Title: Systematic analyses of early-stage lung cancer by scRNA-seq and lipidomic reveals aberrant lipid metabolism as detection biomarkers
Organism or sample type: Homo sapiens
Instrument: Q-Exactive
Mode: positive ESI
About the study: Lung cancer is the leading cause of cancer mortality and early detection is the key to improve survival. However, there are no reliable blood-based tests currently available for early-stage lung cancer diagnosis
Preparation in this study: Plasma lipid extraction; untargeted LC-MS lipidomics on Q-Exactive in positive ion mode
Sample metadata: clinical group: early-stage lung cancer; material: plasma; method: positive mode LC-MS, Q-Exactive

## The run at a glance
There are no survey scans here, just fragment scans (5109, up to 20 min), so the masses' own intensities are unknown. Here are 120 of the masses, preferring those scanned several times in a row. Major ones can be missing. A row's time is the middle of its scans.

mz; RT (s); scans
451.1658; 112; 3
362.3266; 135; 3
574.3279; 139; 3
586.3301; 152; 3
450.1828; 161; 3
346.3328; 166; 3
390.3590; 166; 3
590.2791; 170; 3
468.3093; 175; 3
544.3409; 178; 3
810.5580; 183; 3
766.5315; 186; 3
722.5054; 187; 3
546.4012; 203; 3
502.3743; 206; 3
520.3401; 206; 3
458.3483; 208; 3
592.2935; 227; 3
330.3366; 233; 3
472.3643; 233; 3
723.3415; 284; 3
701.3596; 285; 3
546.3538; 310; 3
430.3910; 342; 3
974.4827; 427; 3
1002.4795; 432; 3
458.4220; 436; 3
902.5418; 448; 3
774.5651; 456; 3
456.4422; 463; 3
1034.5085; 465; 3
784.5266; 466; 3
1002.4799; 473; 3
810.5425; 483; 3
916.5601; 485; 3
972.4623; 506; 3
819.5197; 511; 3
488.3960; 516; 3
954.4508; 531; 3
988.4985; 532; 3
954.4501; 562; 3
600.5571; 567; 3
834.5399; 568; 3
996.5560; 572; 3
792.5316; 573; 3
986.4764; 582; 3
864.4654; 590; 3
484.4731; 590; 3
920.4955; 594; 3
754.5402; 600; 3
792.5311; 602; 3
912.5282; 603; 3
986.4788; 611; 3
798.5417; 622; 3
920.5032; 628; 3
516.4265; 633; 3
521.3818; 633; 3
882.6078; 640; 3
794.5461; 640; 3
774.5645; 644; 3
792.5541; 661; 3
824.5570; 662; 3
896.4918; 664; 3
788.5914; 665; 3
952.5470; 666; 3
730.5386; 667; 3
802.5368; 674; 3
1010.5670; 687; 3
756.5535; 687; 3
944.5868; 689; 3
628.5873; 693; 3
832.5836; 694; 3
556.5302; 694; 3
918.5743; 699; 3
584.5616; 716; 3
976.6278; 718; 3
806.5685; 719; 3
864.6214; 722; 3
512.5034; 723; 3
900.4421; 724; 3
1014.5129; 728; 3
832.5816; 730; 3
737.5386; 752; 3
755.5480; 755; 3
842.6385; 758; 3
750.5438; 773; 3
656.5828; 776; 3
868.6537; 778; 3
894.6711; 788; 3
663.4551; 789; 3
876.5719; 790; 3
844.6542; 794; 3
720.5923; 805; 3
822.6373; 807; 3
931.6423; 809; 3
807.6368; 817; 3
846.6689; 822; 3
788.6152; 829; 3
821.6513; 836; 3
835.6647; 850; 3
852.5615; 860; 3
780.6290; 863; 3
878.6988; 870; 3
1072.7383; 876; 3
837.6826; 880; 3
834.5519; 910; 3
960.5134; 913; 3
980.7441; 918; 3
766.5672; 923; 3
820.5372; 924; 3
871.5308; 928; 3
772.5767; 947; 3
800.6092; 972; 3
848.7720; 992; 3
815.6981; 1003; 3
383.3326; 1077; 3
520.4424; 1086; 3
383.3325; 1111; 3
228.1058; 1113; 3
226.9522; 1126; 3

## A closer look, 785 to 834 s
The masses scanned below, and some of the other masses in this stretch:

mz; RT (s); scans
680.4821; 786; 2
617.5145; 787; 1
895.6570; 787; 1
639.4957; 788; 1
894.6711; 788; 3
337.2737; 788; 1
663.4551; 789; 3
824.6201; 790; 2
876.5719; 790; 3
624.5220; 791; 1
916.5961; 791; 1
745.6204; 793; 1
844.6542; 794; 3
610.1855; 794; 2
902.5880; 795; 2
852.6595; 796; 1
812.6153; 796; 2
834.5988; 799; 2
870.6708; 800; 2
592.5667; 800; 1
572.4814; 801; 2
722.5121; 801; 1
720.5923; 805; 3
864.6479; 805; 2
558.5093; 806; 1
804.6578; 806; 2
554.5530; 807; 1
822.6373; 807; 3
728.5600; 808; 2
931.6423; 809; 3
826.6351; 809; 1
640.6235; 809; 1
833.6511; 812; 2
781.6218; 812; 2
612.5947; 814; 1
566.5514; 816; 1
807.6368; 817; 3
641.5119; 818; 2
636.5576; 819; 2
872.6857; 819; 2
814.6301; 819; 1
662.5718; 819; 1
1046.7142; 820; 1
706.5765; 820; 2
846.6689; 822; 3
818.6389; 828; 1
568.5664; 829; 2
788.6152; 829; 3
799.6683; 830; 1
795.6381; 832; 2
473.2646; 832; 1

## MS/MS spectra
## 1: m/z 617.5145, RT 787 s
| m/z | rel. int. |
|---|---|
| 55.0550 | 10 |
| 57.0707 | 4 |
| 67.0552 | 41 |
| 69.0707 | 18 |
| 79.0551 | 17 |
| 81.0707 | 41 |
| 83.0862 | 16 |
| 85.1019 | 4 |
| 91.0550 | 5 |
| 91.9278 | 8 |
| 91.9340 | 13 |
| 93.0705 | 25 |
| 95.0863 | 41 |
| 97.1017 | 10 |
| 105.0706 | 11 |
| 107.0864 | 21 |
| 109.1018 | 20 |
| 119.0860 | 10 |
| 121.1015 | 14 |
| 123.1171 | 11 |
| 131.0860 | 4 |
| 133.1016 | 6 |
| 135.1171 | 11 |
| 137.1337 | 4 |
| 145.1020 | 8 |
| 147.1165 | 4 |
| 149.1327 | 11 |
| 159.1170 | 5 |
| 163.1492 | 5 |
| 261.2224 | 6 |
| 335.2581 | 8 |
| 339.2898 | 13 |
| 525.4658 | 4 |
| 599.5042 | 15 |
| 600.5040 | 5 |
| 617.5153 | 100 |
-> Ion formula probably C39H69O5+.
Assigned peaks: 55.0550: C4H7+ | 57.0707: C4H9+ | 67.0552: C5H7+ | 69.0707: C5H9+ | 79.0551: C6H7+ | 81.0707: C6H9+ | 83.0862: C6H11+ | 85.1019: C6H13+ | 91.0550: C7H7+ | 93.0705: C7H9+ | 95.0863: C7H11+ | 97.1017: C7H13+ | 105.0706: C8H9+ | 107.0864: C8H11+ | 109.1018: C8H13+ | 119.0860: C9H11+ | 121.1015: C9H13+ | 123.1171: C9H15+ | 131.0860: C10H11+ | 133.1016: C10H13+ | 135.1171: C10H15+ | 137.1337: C10H17+ | 145.1020: C11H13+ | 147.1165: C11H15+ | 149.1327: C11H17+ | 159.1170: C12H15+ | 163.1492: C12H19+ | 261.2224: C18H29O+ | 335.2581: C21H35O3+ | 339.2898: C21H39O3+ | 525.4658: C36H61O2+ (C3H8O3 lost) | 599.5042: C39H67O4+ (H2O lost) | 617.5153: C39H69O5+ (precursor)

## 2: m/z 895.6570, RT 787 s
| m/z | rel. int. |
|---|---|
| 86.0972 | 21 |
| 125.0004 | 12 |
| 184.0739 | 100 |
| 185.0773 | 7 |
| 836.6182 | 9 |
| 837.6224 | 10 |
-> Likely the lipid PC 42:6;O (C50H88NO9P, [M+NH4]+). A better scan would help confirm this. Confidence 0.75.
Assigned peaks: 86.0972: C5H12N+ | 125.0004: C2H6O4P+ | 184.0739: C5H15NO4P+ | 836.6182: C48H87NO8P+ (C2H5NO lost) | 837.6224: C47H86N2O8P+ (C3H6O lost)

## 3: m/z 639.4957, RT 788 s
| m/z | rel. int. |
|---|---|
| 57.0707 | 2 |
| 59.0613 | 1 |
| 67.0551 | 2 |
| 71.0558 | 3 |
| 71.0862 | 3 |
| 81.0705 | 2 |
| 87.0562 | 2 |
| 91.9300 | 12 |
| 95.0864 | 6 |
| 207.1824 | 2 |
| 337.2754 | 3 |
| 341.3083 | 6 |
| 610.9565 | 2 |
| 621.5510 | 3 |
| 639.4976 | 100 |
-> Ion formula probably C39H68NaO5+. This ion alone may not settle the call.

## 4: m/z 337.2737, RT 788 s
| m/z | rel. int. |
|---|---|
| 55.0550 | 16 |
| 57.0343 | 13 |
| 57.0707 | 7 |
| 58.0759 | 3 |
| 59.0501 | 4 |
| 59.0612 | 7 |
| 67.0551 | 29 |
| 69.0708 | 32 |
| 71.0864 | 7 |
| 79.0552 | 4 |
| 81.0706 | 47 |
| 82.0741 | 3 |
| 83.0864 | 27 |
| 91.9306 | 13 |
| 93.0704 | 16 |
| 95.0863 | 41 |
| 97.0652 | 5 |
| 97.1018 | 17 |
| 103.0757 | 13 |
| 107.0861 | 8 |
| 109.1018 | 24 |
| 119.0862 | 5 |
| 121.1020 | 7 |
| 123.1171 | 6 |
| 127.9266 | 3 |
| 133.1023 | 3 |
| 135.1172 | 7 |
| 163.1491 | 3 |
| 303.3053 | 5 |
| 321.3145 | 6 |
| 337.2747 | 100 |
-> Tentatively the lipid MG 18:2 (C21H38O4, [M+H-H2O]+). Confidence 0.68.
Assigned peaks: 55.0550: C4H7+ | 57.0343: C3H5O+ | 57.0707: C4H9+ | 59.0501: C3H7O+ | 67.0551: C5H7+ | 69.0708: C5H9+ | 71.0864: C5H11+ | 79.0552: C6H7+ | 81.0706: C6H9+ | 83.0864: C6H11+ | 93.0704: C7H9+ | 95.0863: C7H11+ | 97.0652: C6H9O+ | 97.1018: C7H13+ | 103.0757: C5H11O2+ | 107.0861: C8H11+ | 109.1018: C8H13+ | 119.0862: C9H11+ | 121.1020: C9H13+ | 123.1171: C9H15+ | 133.1023: C10H13+ | 135.1172: C10H15+ | 163.1491: C12H19+ | 337.2747: C21H37O3+ (precursor)

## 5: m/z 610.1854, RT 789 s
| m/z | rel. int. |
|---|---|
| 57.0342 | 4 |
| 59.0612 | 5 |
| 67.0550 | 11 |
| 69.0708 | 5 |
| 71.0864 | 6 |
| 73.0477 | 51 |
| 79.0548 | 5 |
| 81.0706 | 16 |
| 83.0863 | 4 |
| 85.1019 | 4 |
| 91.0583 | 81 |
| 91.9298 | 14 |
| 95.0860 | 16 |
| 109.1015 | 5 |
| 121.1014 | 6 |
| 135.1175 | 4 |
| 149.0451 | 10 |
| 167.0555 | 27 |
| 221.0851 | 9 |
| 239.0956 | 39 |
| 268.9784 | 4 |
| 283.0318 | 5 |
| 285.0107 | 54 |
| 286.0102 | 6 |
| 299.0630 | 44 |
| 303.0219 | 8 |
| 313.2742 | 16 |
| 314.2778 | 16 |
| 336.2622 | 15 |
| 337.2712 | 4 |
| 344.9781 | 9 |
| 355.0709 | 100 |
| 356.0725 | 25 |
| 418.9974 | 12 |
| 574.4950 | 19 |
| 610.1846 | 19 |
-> Likely siloxane background ion. Confidence 0.95.

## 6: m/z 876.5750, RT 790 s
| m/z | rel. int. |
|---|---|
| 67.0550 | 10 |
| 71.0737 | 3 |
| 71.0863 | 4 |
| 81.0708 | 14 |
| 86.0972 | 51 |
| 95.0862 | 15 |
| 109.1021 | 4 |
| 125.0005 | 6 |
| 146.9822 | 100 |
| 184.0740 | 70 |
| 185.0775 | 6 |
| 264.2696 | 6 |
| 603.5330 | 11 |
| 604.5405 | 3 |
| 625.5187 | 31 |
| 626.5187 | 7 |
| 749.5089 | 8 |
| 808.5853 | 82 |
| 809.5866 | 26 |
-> By mass alone: 95.0862 C7H11+, 86.0972 C5H12N+, 81.0708 C6H9+, 67.0550 C5H7+.

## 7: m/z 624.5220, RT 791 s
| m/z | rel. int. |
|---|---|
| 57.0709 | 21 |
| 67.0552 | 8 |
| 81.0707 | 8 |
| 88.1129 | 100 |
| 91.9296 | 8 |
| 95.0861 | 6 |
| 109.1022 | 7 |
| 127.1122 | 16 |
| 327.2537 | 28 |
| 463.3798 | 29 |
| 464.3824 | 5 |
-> Ion formula C37H70NO6+; adduct and structure open. Confidence 0.99. Class: Glycerolipids.
Assigned peaks: 57.0709: C4H9+ | 67.0552: C5H7+ | 81.0707: C6H9+ | 95.0861: C7H11+ | 109.1022: C8H13+ | 127.1122: C8H15O+ | 327.2537: C19H35O4+ | 463.3798: C29H51O4+

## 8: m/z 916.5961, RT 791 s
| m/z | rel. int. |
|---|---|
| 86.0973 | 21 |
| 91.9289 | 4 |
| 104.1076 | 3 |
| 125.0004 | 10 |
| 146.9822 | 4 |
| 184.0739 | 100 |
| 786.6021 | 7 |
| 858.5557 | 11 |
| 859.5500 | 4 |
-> Ion formula probably C50H88NNaO10P+. This ion alone may not settle the call. Confidence 0.53.
Assigned peaks: 86.0973: C5H12N+ | 146.9822: C2H5NaO4P+

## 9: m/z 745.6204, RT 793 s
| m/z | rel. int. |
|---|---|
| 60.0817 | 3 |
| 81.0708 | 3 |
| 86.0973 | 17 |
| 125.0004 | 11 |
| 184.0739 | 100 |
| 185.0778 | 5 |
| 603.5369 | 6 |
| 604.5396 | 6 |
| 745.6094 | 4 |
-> Fragments are those of a sphingomyelin. Mass fits SM 37:1;O2, C42H85N2O6P, as [M+H]+.
Assigned peaks: 86.0973: C5H12N+ | 125.0004: C2H6O4P+ | 184.0739: C5H15NO4P+

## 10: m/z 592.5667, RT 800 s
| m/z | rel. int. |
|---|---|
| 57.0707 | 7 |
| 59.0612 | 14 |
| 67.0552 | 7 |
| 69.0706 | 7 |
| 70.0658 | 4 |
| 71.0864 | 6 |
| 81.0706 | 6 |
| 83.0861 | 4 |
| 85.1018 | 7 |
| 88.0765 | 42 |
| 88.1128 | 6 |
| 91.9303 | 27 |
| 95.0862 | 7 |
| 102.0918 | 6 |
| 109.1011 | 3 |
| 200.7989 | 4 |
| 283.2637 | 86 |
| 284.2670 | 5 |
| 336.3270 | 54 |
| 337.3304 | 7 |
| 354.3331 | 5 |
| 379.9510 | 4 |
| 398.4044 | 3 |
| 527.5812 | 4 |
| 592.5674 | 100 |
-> Tentative formulas, best first: C38H74NO3+ 0.40. By mass alone: 95.0862 C7H11+, 88.1128 C5H14N+, 88.0765 C4H10NO+, 85.1018 C6H13+, 81.0706 C6H9+, 71.0864 C5H11+, 69.0706 C5H9+, 67.0552 C5H7+, 59.0612 C2H7N2+, 57.0707 C4H9+.

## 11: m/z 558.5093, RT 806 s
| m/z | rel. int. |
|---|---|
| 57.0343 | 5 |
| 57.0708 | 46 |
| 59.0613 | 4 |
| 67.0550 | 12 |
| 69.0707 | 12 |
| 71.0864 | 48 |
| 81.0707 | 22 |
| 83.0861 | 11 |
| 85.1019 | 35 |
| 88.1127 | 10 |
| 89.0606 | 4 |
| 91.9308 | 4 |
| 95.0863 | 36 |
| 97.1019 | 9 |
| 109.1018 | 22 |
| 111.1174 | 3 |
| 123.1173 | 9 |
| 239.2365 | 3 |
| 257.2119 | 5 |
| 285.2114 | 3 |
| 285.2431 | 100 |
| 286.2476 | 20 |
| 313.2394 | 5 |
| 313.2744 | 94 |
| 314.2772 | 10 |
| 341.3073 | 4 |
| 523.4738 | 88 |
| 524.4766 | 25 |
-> Lipid: DG 14:0_16:0 (C33H64O5, [M+NH4]+).
Assigned peaks: 57.0343: C3H5O+ | 57.0708: C4H9+ | 67.0550: C5H7+ | 69.0707: C5H9+ | 71.0864: C5H11+ | 81.0707: C6H9+ | 83.0861: C6H11+ | 85.1019: C6H13+ | 88.1127: C5H14N+ | 95.0863: C7H11+ | 97.1019: C7H13+ | 109.1018: C8H13+ | 123.1173: C9H15+ | 257.2119: C15H29O3+ | 285.2431: C17H33O3+ | 313.2744: C19H37O3+ | 341.3073: C21H41O3+ | 523.4738: C33H63O4+ (H2O + NH3 lost)

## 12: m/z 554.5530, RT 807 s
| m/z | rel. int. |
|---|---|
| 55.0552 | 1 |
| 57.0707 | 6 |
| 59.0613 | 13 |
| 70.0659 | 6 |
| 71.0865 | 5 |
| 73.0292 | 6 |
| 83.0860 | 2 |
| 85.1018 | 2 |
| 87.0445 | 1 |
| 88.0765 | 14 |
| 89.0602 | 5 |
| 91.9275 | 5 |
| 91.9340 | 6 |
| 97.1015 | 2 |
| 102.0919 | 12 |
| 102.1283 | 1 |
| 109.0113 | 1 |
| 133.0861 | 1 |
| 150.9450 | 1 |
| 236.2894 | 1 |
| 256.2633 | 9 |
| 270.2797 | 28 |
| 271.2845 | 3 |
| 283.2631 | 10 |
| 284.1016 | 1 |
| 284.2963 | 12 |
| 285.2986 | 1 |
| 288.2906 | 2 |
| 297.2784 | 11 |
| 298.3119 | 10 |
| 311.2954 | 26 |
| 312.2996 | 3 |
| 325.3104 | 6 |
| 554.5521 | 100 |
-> Tentative formulas, best first: C35H72NO3+ 0.62. If right, neutral C35H71NO3, [M+H]+. If C35H72NO3+: fragment formulas: 325.3104 C21H41O2+, 311.2954 C20H39O2+, 298.3119 C19H40NO+, 297.2784 C19H37O2+, 288.2906 C17H38NO2+, 284.2963 C18H38NO+, 283.2631 C18H35O2+, 270.2797 C17H36NO+, 256.2633 C16H34NO+, 102.1283 C6H16N+, 102.0919 C5H12NO+, 97.1015 C7H13+, 88.0765 C4H10NO+, 85.1018 C6H13+, 83.0860 C6H11+, 73.0292 C3H5O2+, 71.0865 C5H11+, 70.0659 C4H8N+, 57.0707 C4H9+.

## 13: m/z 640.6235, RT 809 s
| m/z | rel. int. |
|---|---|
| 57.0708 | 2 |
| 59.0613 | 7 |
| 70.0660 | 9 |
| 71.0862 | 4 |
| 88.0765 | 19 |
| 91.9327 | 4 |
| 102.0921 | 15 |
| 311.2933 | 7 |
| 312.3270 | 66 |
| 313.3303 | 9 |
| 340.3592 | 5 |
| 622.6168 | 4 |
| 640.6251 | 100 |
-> Ion formula probably C40H82NO4+. Confidence 0.68.
Assigned peaks: 70.0660: C4H8N+ | 71.0862: C5H11+ | 88.0765: C4H10NO+ | 102.0921: C5H12NO+ | 312.3270: C20H42NO+ | 340.3592: C22H46NO+ | 622.6168: C40H80NO3+ (H2O lost) | 640.6251: C40H82NO4+ (precursor)

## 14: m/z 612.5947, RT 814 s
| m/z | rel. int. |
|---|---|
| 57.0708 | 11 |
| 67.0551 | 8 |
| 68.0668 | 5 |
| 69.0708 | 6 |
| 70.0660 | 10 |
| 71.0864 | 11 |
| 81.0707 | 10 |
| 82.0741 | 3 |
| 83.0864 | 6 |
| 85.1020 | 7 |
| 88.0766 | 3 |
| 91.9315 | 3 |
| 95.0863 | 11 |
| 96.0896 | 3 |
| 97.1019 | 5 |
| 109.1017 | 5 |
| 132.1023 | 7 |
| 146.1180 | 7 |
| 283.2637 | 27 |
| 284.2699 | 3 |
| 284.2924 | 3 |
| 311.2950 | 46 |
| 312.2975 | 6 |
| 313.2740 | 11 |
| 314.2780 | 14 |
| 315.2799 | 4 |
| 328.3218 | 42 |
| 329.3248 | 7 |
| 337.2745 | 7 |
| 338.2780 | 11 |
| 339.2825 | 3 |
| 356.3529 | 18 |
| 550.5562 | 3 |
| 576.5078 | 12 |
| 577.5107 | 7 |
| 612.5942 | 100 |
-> Ion formula probably C38H78NO4+. Confidence 0.72.
Assigned peaks: 57.0708: C4H9+ | 67.0551: C5H7+ | 69.0708: C5H9+ | 70.0660: C4H8N+ | 71.0864: C5H11+ | 81.0707: C6H9+ | 83.0864: C6H11+ | 85.1020: C6H13+ | 88.0766: C4H10NO+ | 95.0863: C7H11+ | 97.1019: C7H13+ | 109.1017: C8H13+ | 132.1023: C6H14NO2+ | 146.1180: C7H16NO2+ | 283.2637: C18H35O2+ | 311.2950: C20H39O2+ | 313.2740: C19H37O3+ | 328.3218: C20H42NO2+ | 356.3529: C22H46NO2+ | 550.5562: C36H72NO2+ (C2H6O2 lost) | 612.5942: C38H78NO4+ (precursor)

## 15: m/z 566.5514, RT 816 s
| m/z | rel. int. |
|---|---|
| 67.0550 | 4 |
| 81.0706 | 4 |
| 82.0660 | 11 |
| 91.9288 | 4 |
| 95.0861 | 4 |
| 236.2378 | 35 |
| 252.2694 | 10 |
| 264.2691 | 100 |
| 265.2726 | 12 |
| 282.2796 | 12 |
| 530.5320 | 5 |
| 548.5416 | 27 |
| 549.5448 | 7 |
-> Lipid: Cer 36:1;O2 (C36H71NO3, [M+H]+).
Assigned peaks: 82.0660: C5H8N+ | 95.0861: C7H11+ | 236.2378: C16H30N+ | 252.2694: C17H34N+ | 264.2691: C18H34N+ | 282.2796: C18H36NO+ | 530.5320: C36H68NO+ (2 H2O lost) | 548.5416: C36H70NO2+ (H2O lost)

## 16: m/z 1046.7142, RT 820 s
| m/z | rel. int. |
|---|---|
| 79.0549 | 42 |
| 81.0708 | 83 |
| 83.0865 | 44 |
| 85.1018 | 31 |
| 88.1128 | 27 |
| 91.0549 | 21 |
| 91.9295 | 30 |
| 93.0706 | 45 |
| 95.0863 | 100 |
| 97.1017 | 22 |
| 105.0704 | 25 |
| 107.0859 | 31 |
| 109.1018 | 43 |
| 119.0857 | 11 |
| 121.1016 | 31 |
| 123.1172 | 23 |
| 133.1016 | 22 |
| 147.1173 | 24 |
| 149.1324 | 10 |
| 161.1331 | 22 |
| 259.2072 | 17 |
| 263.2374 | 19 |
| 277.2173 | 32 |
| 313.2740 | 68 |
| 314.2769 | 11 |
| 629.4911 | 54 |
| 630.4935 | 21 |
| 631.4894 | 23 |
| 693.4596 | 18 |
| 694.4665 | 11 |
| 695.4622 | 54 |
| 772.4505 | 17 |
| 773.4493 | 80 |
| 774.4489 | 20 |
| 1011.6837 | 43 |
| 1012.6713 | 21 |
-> Neutral losses: H2O + NH3 to 1011.6837. By mass alone: 121.1016 C9H13+, 109.1018 C8H13+, 107.0859 C8H11+, 105.0704 C8H9+, 97.1017 C7H13+, 95.0863 C7H11+, 93.0706 C7H9+, 91.0549 C7H7+, 88.1128 C5H14N+, 85.1018 C6H13+, 83.0865 C6H11+, 81.0708 C6H9+, 79.0549 C6H7+.

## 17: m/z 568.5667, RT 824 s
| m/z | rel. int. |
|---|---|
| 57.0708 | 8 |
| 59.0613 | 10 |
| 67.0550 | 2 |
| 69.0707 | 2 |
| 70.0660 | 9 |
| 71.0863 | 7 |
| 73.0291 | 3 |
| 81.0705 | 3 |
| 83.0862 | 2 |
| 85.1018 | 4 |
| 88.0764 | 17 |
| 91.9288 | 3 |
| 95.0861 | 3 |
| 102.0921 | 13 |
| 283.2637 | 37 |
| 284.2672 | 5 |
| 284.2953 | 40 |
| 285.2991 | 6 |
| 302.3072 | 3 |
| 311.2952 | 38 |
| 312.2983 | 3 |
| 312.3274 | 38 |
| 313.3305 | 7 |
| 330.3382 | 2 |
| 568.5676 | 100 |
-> Ion formula C36H74NO3+; adduct and structure open. Confidence 0.99.
Assigned peaks: 57.0708: C4H9+ | 69.0707: C5H9+ | 71.0863: C5H11+ | 73.0291: C3H5O2+ | 81.0705: C6H9+ | 83.0862: C6H11+ | 85.1018: C6H13+ | 95.0861: C7H11+ | 283.2637: C18H35O2+ | 284.2953: C18H38NO+ | 302.3072: C18H40NO2+ | 311.2952: C20H39O2+ | 312.3274: C20H42NO+ | 330.3382: C20H44NO2+ | 568.5676: C36H74NO3+ (precursor)

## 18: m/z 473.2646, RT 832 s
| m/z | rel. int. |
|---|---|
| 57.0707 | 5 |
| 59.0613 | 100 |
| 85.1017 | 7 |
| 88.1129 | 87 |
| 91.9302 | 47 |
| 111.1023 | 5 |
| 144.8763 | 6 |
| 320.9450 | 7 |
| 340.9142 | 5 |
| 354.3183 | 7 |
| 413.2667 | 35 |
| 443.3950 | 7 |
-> By mass alone: 88.1129 C5H14N+, 85.1017 C6H13+, 59.0613 C2H7N2+, 57.0707 C4H9+.

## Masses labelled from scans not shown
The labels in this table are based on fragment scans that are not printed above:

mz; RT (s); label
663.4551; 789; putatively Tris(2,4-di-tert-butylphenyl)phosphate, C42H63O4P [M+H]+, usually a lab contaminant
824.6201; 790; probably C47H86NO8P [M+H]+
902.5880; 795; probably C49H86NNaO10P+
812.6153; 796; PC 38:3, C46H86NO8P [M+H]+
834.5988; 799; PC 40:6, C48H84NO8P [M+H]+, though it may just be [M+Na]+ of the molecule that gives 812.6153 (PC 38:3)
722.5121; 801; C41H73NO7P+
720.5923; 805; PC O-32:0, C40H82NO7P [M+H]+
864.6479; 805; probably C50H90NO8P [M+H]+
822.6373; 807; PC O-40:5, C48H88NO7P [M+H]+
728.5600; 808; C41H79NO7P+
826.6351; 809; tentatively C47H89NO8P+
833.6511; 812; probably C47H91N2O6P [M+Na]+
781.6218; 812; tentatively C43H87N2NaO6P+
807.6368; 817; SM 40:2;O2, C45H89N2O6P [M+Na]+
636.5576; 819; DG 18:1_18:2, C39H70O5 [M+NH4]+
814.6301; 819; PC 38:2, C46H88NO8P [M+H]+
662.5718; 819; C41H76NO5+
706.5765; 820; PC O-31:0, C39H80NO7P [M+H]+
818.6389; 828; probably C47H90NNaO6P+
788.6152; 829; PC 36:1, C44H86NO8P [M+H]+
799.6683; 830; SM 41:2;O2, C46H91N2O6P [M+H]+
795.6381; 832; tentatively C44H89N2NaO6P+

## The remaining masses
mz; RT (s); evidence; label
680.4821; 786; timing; probably [M+NH4]+ of the molecule that gives 663.4551 (putatively Tris(2,4-di-tert-butylphenyl)phosphate), usually a lab contaminant
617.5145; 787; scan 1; tentatively C39H69O5+
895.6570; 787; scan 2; likely PC 42:6;O, C50H88NO9P [M+NH4]+
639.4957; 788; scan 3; tentatively C39H68NaO5+
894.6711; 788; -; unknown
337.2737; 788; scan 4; tentatively MG 18:2, C21H38O4 [M+H-H2O]+
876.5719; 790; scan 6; unknown
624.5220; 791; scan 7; C37H70NO6+
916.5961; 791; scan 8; tentatively C50H88NNaO10P+
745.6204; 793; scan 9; SM 37:1;O2, C42H85N2O6P [M+H]+
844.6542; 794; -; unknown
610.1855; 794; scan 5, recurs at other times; probably a siloxane background ion (perhaps background, or a peak's tail)
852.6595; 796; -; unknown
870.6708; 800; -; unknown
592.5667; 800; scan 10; unknown
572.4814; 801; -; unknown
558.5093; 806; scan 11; DG 14:0_16:0, C33H64O5 [M+NH4]+
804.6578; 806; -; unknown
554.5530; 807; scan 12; unknown
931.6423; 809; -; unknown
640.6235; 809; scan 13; tentatively C40H82NO4+
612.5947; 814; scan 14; tentatively C38H78NO4+
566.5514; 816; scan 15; Cer 36:1;O2, C36H71NO3 [M+H]+
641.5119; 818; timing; probably [M+Na]+ of the molecule that gives 636.5576 (DG 18:1_18:2)
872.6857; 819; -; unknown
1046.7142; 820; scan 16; unknown
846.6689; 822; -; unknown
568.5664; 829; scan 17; C36H74NO3+
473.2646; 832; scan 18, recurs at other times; unknown (perhaps background, or a peak's tail)

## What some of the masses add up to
- At 789 s, 2 masses probably come from one molecule, putatively Tris(2,4-di-tert-butylphenyl)phosphate (C42H63O4P), usually a lab contaminant: 663.4551 [M+H]+ and 680.4821 [M+NH4]+.
- At 819 s, 2 masses probably come from one molecule, DG 18:1_18:2 (C39H70O5): 636.5576 [M+NH4]+ and 641.5119 [M+Na]+.